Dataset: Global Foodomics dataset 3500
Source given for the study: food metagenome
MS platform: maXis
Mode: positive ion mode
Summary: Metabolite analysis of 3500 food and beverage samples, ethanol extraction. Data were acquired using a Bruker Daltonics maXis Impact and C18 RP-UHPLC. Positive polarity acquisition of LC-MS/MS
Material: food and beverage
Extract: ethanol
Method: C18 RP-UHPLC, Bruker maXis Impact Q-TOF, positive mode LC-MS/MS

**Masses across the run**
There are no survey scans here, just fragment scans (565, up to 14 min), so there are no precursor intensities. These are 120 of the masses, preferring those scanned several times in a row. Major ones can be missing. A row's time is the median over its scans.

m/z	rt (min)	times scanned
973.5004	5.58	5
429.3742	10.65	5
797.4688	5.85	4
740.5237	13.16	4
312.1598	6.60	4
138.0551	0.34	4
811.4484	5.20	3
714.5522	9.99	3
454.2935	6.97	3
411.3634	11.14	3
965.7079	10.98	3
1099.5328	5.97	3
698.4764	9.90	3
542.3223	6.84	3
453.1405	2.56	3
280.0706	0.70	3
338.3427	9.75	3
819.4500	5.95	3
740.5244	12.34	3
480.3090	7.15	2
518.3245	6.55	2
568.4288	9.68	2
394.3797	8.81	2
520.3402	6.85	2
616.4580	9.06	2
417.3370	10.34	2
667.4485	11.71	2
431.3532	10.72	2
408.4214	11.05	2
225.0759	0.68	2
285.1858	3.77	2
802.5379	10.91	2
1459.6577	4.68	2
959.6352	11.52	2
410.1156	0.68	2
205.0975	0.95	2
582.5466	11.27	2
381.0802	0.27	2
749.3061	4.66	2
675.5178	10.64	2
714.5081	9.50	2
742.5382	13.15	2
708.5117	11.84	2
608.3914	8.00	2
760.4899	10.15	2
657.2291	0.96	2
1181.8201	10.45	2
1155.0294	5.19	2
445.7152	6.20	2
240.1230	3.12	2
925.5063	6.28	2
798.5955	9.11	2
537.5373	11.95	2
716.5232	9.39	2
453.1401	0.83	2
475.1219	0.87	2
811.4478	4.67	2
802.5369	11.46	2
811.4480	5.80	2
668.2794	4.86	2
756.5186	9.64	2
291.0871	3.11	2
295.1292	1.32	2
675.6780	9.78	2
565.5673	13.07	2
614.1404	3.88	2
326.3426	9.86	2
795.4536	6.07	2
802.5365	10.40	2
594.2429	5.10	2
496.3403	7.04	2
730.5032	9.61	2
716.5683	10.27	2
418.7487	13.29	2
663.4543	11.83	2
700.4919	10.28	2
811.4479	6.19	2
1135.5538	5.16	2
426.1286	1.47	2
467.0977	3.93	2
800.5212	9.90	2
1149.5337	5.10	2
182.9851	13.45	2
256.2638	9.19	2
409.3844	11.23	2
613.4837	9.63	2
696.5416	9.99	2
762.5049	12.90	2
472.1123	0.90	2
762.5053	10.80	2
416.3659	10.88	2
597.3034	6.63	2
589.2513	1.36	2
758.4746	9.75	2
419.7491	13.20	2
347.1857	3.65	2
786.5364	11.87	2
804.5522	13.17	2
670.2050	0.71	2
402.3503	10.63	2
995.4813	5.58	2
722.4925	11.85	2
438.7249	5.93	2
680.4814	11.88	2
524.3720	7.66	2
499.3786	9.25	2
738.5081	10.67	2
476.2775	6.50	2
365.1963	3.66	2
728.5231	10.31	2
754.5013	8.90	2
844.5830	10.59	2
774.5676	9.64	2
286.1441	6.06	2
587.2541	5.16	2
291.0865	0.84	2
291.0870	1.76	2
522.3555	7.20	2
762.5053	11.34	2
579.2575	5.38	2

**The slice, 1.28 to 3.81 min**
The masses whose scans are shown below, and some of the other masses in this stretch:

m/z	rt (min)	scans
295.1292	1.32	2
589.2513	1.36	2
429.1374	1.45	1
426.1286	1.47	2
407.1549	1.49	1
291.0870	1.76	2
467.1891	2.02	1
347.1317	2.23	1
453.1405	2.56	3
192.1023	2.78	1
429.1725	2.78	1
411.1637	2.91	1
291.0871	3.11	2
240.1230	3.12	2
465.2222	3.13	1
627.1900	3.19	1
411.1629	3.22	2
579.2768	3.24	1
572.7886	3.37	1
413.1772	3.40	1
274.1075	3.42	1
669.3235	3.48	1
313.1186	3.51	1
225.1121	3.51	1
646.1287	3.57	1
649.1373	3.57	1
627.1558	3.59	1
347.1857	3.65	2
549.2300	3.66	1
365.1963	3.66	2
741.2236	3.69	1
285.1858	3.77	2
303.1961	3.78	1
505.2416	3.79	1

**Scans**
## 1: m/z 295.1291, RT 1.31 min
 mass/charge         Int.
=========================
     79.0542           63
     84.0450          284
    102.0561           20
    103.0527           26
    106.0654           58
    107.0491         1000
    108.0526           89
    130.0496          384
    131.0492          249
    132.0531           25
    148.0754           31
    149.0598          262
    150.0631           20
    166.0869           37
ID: Composition C14H19N2O5+; not identified further.
Peak formulas, by exact mass:
  149.0598 = C9H9O2+
  131.0492 = C9H7O+
  130.0496 = C5H8NO3+
  107.0491 = C7H7O+
  106.0654 = C7H8N+
  84.0450 = C4H6NO+
  79.0542 = C6H7+

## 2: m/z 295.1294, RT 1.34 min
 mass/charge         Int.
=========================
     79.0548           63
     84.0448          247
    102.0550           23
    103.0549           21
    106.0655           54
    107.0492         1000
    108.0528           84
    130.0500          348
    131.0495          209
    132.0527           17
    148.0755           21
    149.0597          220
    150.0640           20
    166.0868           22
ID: Tentatively NC(CCC(=O)NC(CC(=O)O)c1ccccc1)C(=O)O (C14H18N2O5, [M+H]+).
Peak formulas, by exact mass:
  149.0597 = C9H9O2+
  131.0495 = C9H7O+
  130.0500 = C5H8NO3+
  107.0492 = C7H7O+
  106.0655 = C7H8N+
  84.0448 = C4H6NO+
  79.0548 = C6H7+
Chance of each structure for C14H18N2O5 [M+H]+:
  0.63 NC(CCC(=O)NC(CC(=O)O)c1ccccc1)C(=O)O
  0.08 Glutamylphenylalanine, NC(CCC(=O)NC(Cc1ccccc1)C(=O)O)C(=O)O
  0.29 other

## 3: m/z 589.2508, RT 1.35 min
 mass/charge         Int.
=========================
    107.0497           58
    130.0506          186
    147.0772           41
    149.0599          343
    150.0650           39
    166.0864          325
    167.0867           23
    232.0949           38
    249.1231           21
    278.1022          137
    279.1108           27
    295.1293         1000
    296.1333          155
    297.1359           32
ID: Elutes with scan 2, and the two masses fit one molecule, C14H18N2O5, as [M+H]+ there and [2M+H]+ here. So this ion is probably C28H37N4O10+.
Peak formulas, by exact mass:
  295.1293 = C14H19N2O5+
  278.1022 = C14H16NO5+
  166.0864 = C9H12NO2+
  149.0599 = C9H9O2+
  147.0772 = C5H11N2O3+
  130.0506 = C5H8NO3+
  107.0497 = C7H7O+

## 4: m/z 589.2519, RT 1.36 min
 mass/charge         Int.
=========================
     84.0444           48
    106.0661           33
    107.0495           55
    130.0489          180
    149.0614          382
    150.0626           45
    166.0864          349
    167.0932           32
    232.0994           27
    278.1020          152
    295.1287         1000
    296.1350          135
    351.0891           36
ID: Appears at about the same time as scan 2, and together they fit one molecule, C14H18N2O5, as [M+H]+ there and [2M+H]+ here. That would make the ion C28H37N4O10+.
Peak formulas, by exact mass:
  295.1287 = C14H19N2O5+
  278.1020 = C14H16NO5+
  166.0864 = C9H12NO2+
  107.0495 = C7H7O+
  84.0444 = C4H6NO+

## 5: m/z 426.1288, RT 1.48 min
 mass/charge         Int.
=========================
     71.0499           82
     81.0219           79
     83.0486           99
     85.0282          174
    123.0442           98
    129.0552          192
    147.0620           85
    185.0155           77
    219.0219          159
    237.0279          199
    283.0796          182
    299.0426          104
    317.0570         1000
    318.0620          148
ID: Low-mass fragments fit 129.0552 C6H9O3+, 123.0442 C7H7O2+, 85.0282 C4H5O2+, 71.0499 C4H7O+. No confident formula. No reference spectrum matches.

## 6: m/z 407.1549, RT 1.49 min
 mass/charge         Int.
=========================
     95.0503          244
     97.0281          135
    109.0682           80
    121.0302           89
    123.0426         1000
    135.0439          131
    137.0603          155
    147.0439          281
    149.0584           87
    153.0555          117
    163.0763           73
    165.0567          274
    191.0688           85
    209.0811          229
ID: Low-mass fragments fit 137.0603 C8H9O2+. No confident formula. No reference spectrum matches.

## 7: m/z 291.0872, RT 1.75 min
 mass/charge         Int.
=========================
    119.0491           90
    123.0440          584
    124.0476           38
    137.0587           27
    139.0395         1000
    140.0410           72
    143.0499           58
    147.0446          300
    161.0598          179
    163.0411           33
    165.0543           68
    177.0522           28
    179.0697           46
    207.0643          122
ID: [M+H]+, C15H14O6, Oc1cc(O)c2c(c1)OC(c1ccc(O)c(O)c1)C(O)C2, epicatechin [level 2] The spectrum does not separate it from 3`,4,4`,5,7-Pentahydroxyflavan (Oc1cc(O)c2c(c1)OC(c1ccc(O)c(O)c1)CC2O). Belongs to Phenylpropanoids and polyketides > Flavonoids.
Peak formulas, by exact mass:
  179.0697 = C10H11O3+
  165.0543 = C9H9O3+
  161.0598 = C10H9O2+
  147.0446 = C9H7O2+
  143.0499 = C10H7O+
  139.0395 = C7H7O3+
  123.0440 = C7H7O2+
  119.0491 = C8H7O+

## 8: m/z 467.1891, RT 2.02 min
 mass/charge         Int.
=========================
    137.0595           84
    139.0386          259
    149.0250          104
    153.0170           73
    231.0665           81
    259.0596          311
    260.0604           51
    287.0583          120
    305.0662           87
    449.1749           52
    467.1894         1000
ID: Composition C21H32NaO10+; not identified further. This scan alone may not settle the call.

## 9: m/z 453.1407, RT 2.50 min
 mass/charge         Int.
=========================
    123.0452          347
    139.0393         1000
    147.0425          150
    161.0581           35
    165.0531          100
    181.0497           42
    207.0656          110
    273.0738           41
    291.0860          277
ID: Tentatively Catechin 7-O-glucopyranoside, OCC1OC(Oc2cc(O)c3c(c2)OC(c2ccc(O)c(O)c2)C(O)C3)C(O)C(O)C1O or a related isomer (C21H24O11, [M+H]+). Class: Flavonoids.
Peak formulas, by exact mass:
  291.0860 = C15H15O6+
  207.0656 = C11H11O4+
  181.0497 = C9H9O4+
  139.0393 = C7H7O3+
Chance of each structure for C21H24O11 [M+H]+:
  0.35 Catechin 7-O-glucopyranoside, OCC1OC(Oc2cc(O)c3c(c2)OC(c2ccc(O)c(O)c2)C(O)C3)C(O)C(O)C1O
  0.17 Catechin-5-O-glucoside, OCC1OC(Oc2cc(O)cc3c2CC(O)C(c2ccc(O)c(O)c2)O3)C(O)C(O)C1O
  0.07 Catechin 4'-O-glucopyranoside, OCC1OC(Oc2ccc(C3Oc4cc(O)cc(O)c4CC3O)cc2O)C(O)C(O)C1O
  0.05 Catechin 3'-glucoside, OCC1OC(Oc2cc(C3Oc4cc(O)cc(O)c4CC3O)ccc2O)C(O)C(O)C1O
  0.36 other

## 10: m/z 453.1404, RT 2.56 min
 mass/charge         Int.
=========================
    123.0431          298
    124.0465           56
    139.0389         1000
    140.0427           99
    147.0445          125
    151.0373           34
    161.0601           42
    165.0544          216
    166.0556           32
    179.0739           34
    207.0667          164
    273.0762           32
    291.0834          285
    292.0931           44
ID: Tentative composition C21H25O11+. This spectrum alone may not be enough to confirm it.
Peak formulas, by exact mass:
  165.0544 = C9H9O3+
  161.0601 = C10H9O2+
  147.0445 = C9H7O2+
  139.0389 = C7H7O3+
Chance of each structure for C21H24O11 [M+H]+:
  0.13 Catechin 6-C-glucoside, OCC1OC(c2c(O)cc3c(c2O)CC(O)C(c2ccc(O)c(O)c2)O3)C(O)C(O)C1O
  0.03 epicatechin 8-C-beta-D-glucopyranoside, OCC1OC(c2c(O)cc(O)c3c2OC(c2ccc(O)c(O)c2)C(O)C3)C(O)C(O)C1O
  0.84 other

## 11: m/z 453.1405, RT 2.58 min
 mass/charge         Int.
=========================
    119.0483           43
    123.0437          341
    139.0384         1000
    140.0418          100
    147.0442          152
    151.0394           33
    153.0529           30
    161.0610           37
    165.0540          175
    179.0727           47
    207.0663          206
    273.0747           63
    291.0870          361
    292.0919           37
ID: Tentatively Catechin 7-O-glucopyranoside, OCC1OC(Oc2cc(O)c3c(c2)OC(c2ccc(O)c(O)c2)C(O)C3)C(O)C(O)C1O or a related isomer (C21H24O11, [M+H]+). Class: Flavonoids.
Peak formulas, by exact mass:
  291.0870 = C15H15O6+
  207.0663 = C11H11O4+
  165.0540 = C9H9O3+
  147.0442 = C9H7O2+
  139.0384 = C7H7O3+
  123.0437 = C7H7O2+
  119.0483 = C8H7O+
Chance of each structure for C21H24O11 [M+H]+:
  0.35 Catechin 7-O-glucopyranoside, OCC1OC(Oc2cc(O)c3c(c2)OC(c2ccc(O)c(O)c2)C(O)C3)C(O)C(O)C1O
  0.17 Catechin-5-O-glucoside, OCC1OC(Oc2cc(O)cc3c2CC(O)C(c2ccc(O)c(O)c2)O3)C(O)C(O)C1O
  0.07 Catechin 4'-O-glucopyranoside, OCC1OC(Oc2ccc(C3Oc4cc(O)cc(O)c4CC3O)cc2O)C(O)C(O)C1O
  0.05 Catechin 3'-glucoside, OCC1OC(Oc2cc(C3Oc4cc(O)cc(O)c4CC3O)ccc2O)C(O)C(O)C1O
  0.36 other

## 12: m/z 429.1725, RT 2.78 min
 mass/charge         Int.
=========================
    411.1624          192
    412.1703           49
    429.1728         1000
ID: Tentative composition C18H30NaO10+. This ion alone may not settle the call.
Peak formulas, by exact mass:
  429.1728 = precursor
  412.1703 = C18H29NaO9+•
  411.1624 = C18H28NaO9+ (loss of H2O)

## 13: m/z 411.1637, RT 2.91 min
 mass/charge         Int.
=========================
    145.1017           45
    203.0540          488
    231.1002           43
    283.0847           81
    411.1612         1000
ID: Composition C18H28NaO9+; not identified further. This scan alone may not settle the call.

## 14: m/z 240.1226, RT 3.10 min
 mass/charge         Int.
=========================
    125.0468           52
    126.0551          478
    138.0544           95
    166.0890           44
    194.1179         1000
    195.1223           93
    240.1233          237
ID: Likely formula C12H17NO4 ([M+H]+, ion C12H18NO4+). Class: Carboxylic acids and derivatives.
Peak formulas, by exact mass:
  240.1233 = precursor
  194.1179 = C11H16NO2+ (loss of CH2O2)
  138.0544 = C7H8NO2+
  126.0551 = C6H8NO2+
Chance of each structure for C12H17NO4 [M+H]+:
  0.14 Cc1c(O)c(=O)ccn1C(CC(C)C)C(=O)O
  0.10 Cc1cc(O)cc(=O)n1C(CC(C)C)C(=O)O
  0.04 CCC(C)C(C(=O)O)n1ccc(=O)c(O)c1C
  0.72 other

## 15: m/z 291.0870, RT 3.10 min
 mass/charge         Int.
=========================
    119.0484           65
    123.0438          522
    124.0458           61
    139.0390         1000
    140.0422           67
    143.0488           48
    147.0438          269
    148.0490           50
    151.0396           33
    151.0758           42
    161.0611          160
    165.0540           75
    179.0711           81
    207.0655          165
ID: C15H14O6, seen as [M+H]+. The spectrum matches epicatechin, Oc1cc(O)c2c(c1)OC(c1ccc(O)c(O)c1)C(O)C2 (MSI level 2). The spectrum does not separate it from 3`,4,4`,5,7-Pentahydroxyflavan (Oc1cc(O)c2c(c1)OC(c1ccc(O)c(O)c1)CC2O). Compound class: Phenylpropanoids and polyketides > Flavonoids.
Peak formulas, by exact mass:
  207.0655 = C11H11O4+ (loss of C4H4O2)
  179.0711 = C10H11O3+
  165.0540 = C9H9O3+
  151.0396 = C8H7O3+
  147.0438 = C9H7O2+
  143.0488 = C10H7O+
  139.0390 = C7H7O3+
  123.0438 = C7H7O2+
  119.0484 = C8H7O+

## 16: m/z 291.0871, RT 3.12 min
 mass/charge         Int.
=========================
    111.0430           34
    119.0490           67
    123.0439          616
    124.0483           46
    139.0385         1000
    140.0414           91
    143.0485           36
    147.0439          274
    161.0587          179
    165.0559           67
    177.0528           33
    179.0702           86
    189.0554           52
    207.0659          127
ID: Putatively epicatechin (C15H14O6, [M+H]+): Oc1cc(O)c2c(c1)OC(c1ccc(O)c(O)c1)C(O)C2 Could also be 3`,4,4`,5,7-Pentahydroxyflavan (Oc1cc(O)c2c(c1)OC(c1ccc(O)c(O)c1)CC2O). (Phenylpropanoids and polyketides > Flavonoids).
Peak formulas, by exact mass:
  207.0659 = C11H11O4+ (loss of C4H4O2)
  189.0554 = C11H9O3+
  179.0702 = C10H11O3+
  147.0439 = C9H7O2+
  143.0485 = C10H7O+
  139.0385 = C7H7O3+
  123.0439 = C7H7O2+
  119.0490 = C8H7O+

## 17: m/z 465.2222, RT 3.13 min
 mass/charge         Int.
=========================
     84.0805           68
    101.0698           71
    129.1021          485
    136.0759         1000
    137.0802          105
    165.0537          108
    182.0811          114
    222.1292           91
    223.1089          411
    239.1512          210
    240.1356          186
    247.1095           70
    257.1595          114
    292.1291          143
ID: Low-mass fragments fit 136.0759 C8H10NO+, 129.1021 C6H13N2O+, 84.0805 C5H10N+. No confident formula. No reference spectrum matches.

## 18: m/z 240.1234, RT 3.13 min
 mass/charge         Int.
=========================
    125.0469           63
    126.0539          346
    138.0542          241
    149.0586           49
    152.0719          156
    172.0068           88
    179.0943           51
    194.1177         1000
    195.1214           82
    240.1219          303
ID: Likely formula C12H17NO4 ([M+H]+, ion C12H18NO4+). This scan alone may not settle the call.
Peak formulas, by exact mass:
  240.1219 = precursor
  194.1177 = C11H16NO2+ (loss of CH2O2)
  138.0542 = C7H8NO2+
Chance of each structure for C12H17NO4 [M+H]+:
  0.14 CC1=C(C(=O)O)C(C(C)C)C(C(=O)O)=C(C)N1
  0.09 CCCC1C(C(=O)O)=C(C)NC(C)=C1C(=O)O
  0.77 other

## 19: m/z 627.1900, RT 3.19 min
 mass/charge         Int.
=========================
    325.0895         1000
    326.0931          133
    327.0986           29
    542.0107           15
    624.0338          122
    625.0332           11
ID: Tentative formulas, best first: C26H36NaO16+ 0.53. If right, neutral C26H36O16, [M+Na]+. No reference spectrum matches.

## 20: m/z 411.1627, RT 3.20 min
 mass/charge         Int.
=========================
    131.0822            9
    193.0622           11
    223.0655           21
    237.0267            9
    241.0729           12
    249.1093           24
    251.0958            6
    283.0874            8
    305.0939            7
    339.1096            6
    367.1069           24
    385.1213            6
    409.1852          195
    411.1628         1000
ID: Tentative composition C18H28NaO9+. This scan alone may not settle the call.

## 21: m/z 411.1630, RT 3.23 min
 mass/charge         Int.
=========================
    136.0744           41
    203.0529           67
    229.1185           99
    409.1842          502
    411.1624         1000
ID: Tentative composition C18H28NaO9+. This scan alone may not settle the call.

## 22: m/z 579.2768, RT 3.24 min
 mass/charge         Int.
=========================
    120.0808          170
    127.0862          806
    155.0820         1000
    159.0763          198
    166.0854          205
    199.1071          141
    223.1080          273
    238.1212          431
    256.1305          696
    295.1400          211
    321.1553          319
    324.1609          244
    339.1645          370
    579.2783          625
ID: Low-mass fragments fit 159.0763 C6H11N2O3+, 155.0820 C7H11N2O2+, 120.0808 C8H10N+. No confident formula. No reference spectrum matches.

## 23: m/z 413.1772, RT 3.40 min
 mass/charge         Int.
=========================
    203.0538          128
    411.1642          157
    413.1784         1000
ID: Tentative composition C18H30NaO9+. This scan alone may not settle the call.

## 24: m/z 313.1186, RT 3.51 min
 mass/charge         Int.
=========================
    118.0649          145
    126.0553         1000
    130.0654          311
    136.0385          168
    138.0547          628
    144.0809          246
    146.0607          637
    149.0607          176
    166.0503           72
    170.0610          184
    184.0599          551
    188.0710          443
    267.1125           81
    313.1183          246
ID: Tentatively Calipyridone C, Cc1cc(O)cc(=O)n1C(Cc1c[nH]c2ccccc12)C(=O)O (C17H16N2O4, [M+H]+).
Peak formulas, by exact mass:
  313.1183 = precursor
  267.1125 = C16H15N2O2+ (loss of CH2O2)
  188.0710 = C11H10NO2+
  184.0599 = C8H10NO4+
  170.0610 = C11H8NO+
  166.0503 = C8H8NO3+
  149.0607 = C9H9O2+
  146.0607 = C9H8NO+
  144.0809 = C10H10N+
  138.0547 = C7H8NO2+
  136.0385 = C7H6NO2+
  130.0654 = C9H8N+
  126.0553 = C6H8NO2+
  118.0649 = C8H8N+
Chance of each structure for C17H16N2O4 [M+H]+:
  0.52 Calipyridone C, Cc1cc(O)cc(=O)n1C(Cc1c[nH]c2ccccc12)C(=O)O
  0.48 other

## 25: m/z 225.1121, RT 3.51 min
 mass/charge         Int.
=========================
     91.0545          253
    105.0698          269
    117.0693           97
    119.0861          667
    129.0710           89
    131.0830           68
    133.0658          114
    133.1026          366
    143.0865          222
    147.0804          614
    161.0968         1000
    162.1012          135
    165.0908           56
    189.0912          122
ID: Likely formula C12H16O4 ([M+H]+, ion C12H17O4+).
Peak formulas, by exact mass:
  189.0912 = C12H13O2+ (loss of 2 H2O)
  165.0908 = C10H13O2+ (loss of C2H4O2)
  161.0968 = C11H13O+ (loss of CH2O2 + H2O)
  147.0804 = C10H11O+ (loss of C2H6O3)
  143.0865 = C11H11+
  133.0658 = C9H9O+ (loss of C3H8O3)
  129.0710 = C10H9+
  119.0861 = C9H11+
  117.0693 = C9H9+
  105.0698 = C8H9+
  91.0545 = C7H7+

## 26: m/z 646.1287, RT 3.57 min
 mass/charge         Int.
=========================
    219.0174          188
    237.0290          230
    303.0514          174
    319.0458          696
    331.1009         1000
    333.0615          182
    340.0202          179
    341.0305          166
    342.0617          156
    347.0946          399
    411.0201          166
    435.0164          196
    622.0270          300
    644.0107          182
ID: No confident formula. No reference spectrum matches.

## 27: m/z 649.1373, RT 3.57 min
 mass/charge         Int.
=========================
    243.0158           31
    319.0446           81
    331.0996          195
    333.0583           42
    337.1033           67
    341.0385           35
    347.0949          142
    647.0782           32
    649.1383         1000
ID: Tentatively Quercetin 3-gentiobioside, O=c1c(OC2OC(COC3OC(CO)C(O)C(O)C3O)C(O)C(O)C2O)c(-c2ccc(O)c(O)c2)oc2cc(O)cc(O)c12 or a related isomer (C27H30O17, [M+Na]+).
Peak formulas, by exact mass:
  649.1383 = precursor
  347.0949 = C12H20NaO10+
  333.0583 = C14H14NaO8+
  331.0996 = C12H20NaO9+
  319.0446 = C15H11O8+

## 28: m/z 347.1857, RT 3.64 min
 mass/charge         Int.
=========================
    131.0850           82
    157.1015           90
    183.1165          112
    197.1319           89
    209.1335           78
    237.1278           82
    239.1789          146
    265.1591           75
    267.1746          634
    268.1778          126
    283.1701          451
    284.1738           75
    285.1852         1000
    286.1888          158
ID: Composition C20H27O5+; not identified further.
Peak formulas, by exact mass:
  285.1852 = C19H25O2+ (loss of CH2O3)
  283.1701 = C19H23O2+ (loss of CH2O2 + H2O)
  267.1746 = C19H23O+ (loss of CH4O4)
  265.1591 = C19H21O+
  239.1789 = C18H23+
  237.1278 = C17H17O+
  209.1335 = C16H17+
  197.1319 = C15H17+
  183.1165 = C14H15+
  157.1015 = C12H13+
  131.0850 = C10H11+

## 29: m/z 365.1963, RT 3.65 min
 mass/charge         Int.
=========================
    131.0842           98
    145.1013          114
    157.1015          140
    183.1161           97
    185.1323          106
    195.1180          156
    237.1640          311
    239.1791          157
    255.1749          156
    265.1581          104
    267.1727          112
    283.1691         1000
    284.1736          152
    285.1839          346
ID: Likely formula C20H28O6 ([M+H]+, ion C20H29O6+). Class: Prenol lipids.
Peak formulas, by exact mass:
  285.1839 = C19H25O2+ (loss of CH4O4)
  283.1691 = C19H23O2+
  265.1581 = C19H21O+
  255.1749 = C18H23O+
  239.1791 = C18H23+
  237.1640 = C18H21+
  195.1180 = C15H15+
  185.1323 = C14H17+
  183.1161 = C14H15+
  157.1015 = C12H13+
  145.1013 = C11H13+

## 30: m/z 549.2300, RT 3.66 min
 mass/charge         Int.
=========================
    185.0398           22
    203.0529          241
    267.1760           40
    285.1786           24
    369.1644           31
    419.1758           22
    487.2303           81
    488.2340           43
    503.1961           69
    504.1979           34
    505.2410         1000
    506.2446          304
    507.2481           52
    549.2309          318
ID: Likely formula C26H38O11 ([M+Na]+, ion C26H38NaO11+).
Peak formulas, by exact mass:
  549.2309 = precursor
  505.2410 = C25H38NaO9+ (loss of CO2)
  487.2303 = C25H36NaO8+ (loss of CH2O3)
  203.0529 = C6H12NaO6+

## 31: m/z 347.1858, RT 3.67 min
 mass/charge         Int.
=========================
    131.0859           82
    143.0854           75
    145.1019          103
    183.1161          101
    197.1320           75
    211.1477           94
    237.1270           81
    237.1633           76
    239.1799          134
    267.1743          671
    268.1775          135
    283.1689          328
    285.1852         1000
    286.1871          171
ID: Appears at about the same time as scan 29, and the two masses fit one molecule, C20H28O6, as [M+H]+ there and [M+H-H2O]+ here. So this ion is probably C20H27O5+.
Peak formulas, by exact mass:
  285.1852 = C19H25O2+ (loss of CH2O3)
  283.1689 = C19H23O2+ (loss of CH2O2 + H2O)
  267.1743 = C19H23O+ (loss of CH4O4)
  239.1799 = C18H23+
  237.1633 = C18H21+
  237.1270 = C17H17O+
  211.1477 = C16H19+
  197.1320 = C15H17+
  183.1161 = C14H15+
  145.1019 = C11H13+
  143.0854 = C11H11+
  131.0859 = C10H11+

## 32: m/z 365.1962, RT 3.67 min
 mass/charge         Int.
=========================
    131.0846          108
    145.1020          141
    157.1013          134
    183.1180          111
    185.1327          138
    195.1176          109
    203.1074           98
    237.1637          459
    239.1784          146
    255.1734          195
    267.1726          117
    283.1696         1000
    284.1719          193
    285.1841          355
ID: Likely formula C20H28O6 ([M+H]+, ion C20H29O6+). Class: Prenol lipids.
Peak formulas, by exact mass:
  285.1841 = C19H25O2+ (loss of CH4O4)
  283.1696 = C19H23O2+
  237.1637 = C18H21+
  203.1074 = C13H15O2+
  195.1176 = C15H15+
  185.1327 = C14H17+
  157.1013 = C12H13+
  145.1020 = C11H13+

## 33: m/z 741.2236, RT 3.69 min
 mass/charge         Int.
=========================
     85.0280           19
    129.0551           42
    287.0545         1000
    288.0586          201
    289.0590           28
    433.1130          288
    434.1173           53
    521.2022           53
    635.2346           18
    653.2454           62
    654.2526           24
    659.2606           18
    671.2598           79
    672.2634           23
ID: Likely formula C33H40O19 ([M+H]+, ion C33H41O19+). Class: Flavonoids.
Peak formulas, by exact mass:
  653.2454 = C31H41O15+ (loss of C2O4)
  521.2022 = C26H33O11+
  433.1130 = C21H21O10+
  287.0545 = C15H11O6+
  129.0551 = C6H9O3+
Chance of each structure for C33H40O19 [M+H]+:
  0.13 CC1OC(Oc2cc(O)c3c(=O)c(OC4OC(C)C(O)C(O)C4OC4OC(CO)C(O)C(O)C4O)c(-c4ccc(O)cc4)oc3c2)C(O)C(O)C1O
  0.13 CC1OC(Oc2cc(O)c3c(=O)c(OC4OC(C)C(OC5OC(CO)C(O)C(O)C5O)C(O)C4O)c(-c4ccc(O)cc4)oc3c2)C(O)C(O)C1O
  0.08 Kaempferol-3-Glucoside-2''-Rhamnoside-7-Rhamnoside, CC1OC(Oc2cc(O)c3c(=O)c(OC4OC(CO)C(O)C(O)C4OC4OC(C)C(O)C(O)C4O)c(-c4ccc(O)cc4)oc3c2)C(O)C(O)C1O
  0.08 CC1OC(Oc2c(-c3ccc(O)cc3)oc3cc(OC4OC(CO)C(O)C(O)C4OC4OC(C)C(O)C(O)C4O)cc(O)c3c2=O)C(O)C(O)C1O
  0.58 other

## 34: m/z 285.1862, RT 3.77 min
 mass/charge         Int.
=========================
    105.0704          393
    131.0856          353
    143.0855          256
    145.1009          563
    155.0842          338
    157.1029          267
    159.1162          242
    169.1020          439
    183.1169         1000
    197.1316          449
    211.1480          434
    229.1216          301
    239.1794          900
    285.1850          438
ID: Composition C19H25O2+; not identified further.
Peak formulas, by exact mass:
  285.1850 = precursor
  239.1794 = C18H23+ (loss of CH2O2)
  229.1216 = C15H17O2+ (loss of C4H8)
  211.1480 = C16H19+ (loss of C3H6O2)
  183.1169 = C14H15+
  169.1020 = C13H13+
  159.1162 = C12H15+
  145.1009 = C11H13+
  143.0855 = C11H11+
  131.0856 = C10H11+
  105.0704 = C8H9+

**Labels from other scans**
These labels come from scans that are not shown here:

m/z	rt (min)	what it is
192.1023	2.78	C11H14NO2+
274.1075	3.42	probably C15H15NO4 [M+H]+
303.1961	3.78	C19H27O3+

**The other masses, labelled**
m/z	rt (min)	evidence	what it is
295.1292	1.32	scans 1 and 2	tentatively NC(CCC(=O)NC(CC(=O)O)c1ccccc1)C(=O)O, C14H18N2O5 [M+H]+
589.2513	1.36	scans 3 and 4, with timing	probably [2M+H]+ of the molecule that gives 295.1292 (tentatively NC(CCC(=O)NC(CC(=O)O)c1ccccc1)C(=O)O)
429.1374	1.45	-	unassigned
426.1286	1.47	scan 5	unassigned
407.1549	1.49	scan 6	unassigned
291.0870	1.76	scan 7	putatively epicatechin or an isomer, C15H14O6 [M+H]+
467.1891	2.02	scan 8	probably C21H32NaO10+
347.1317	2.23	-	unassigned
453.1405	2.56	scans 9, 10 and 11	tentatively Catechin 7-O-glucopyranoside or an isomer, C21H24O11 [M+H]+
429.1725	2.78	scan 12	tentatively C18H30NaO10+
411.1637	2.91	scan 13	probably C18H28NaO9+
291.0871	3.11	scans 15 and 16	putatively epicatechin or an isomer, C15H14O6 [M+H]+
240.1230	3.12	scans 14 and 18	probably C12H17NO4 [M+H]+
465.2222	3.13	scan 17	unassigned
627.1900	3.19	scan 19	unassigned
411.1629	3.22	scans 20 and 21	tentatively C18H28NaO9+
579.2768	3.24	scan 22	unassigned
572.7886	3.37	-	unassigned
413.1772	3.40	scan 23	tentatively C18H30NaO9+
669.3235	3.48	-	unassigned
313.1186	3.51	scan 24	tentatively Calipyridone C, C17H16N2O4 [M+H]+
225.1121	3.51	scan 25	probably C12H16O4 [M+H]+
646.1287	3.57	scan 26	unassigned
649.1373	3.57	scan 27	tentatively Quercetin 3-gentiobioside or an isomer, C27H30O17 [M+Na]+
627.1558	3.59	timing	probably [M+H]+ of the molecule that gives 649.1373 (tentatively Quercetin 3-gentiobioside or an isomer)
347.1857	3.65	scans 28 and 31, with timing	probably [M+H-H2O]+ of the molecule that gives 365.1963 (C20H28O6)
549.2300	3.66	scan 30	probably C26H38O11 [M+Na]+
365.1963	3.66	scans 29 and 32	probably C20H28O6 [M+H]+
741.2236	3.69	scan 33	probably C33H40O19 [M+H]+
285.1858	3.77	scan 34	C19H25O2+
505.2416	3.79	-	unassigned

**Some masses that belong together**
- At 1.32 min, 2 masses probably come from one molecule, tentatively NC(CCC(=O)NC(CC(=O)O)c1ccccc1)C(=O)O (C14H18N2O5): 295.1292 [M+H]+ and 589.2513 [2M+H]+.
- At 3.57 min, 2 masses probably come from one molecule, tentatively Quercetin 3-gentiobioside or an isomer (C27H30O17): 649.1373 [M+Na]+ and 627.1558 [M+H]+.
- At 3.66 min, 2 masses probably come from one molecule, C20H28O6: 365.1963 [M+H]+ and 347.1857 [M+H-H2O]+.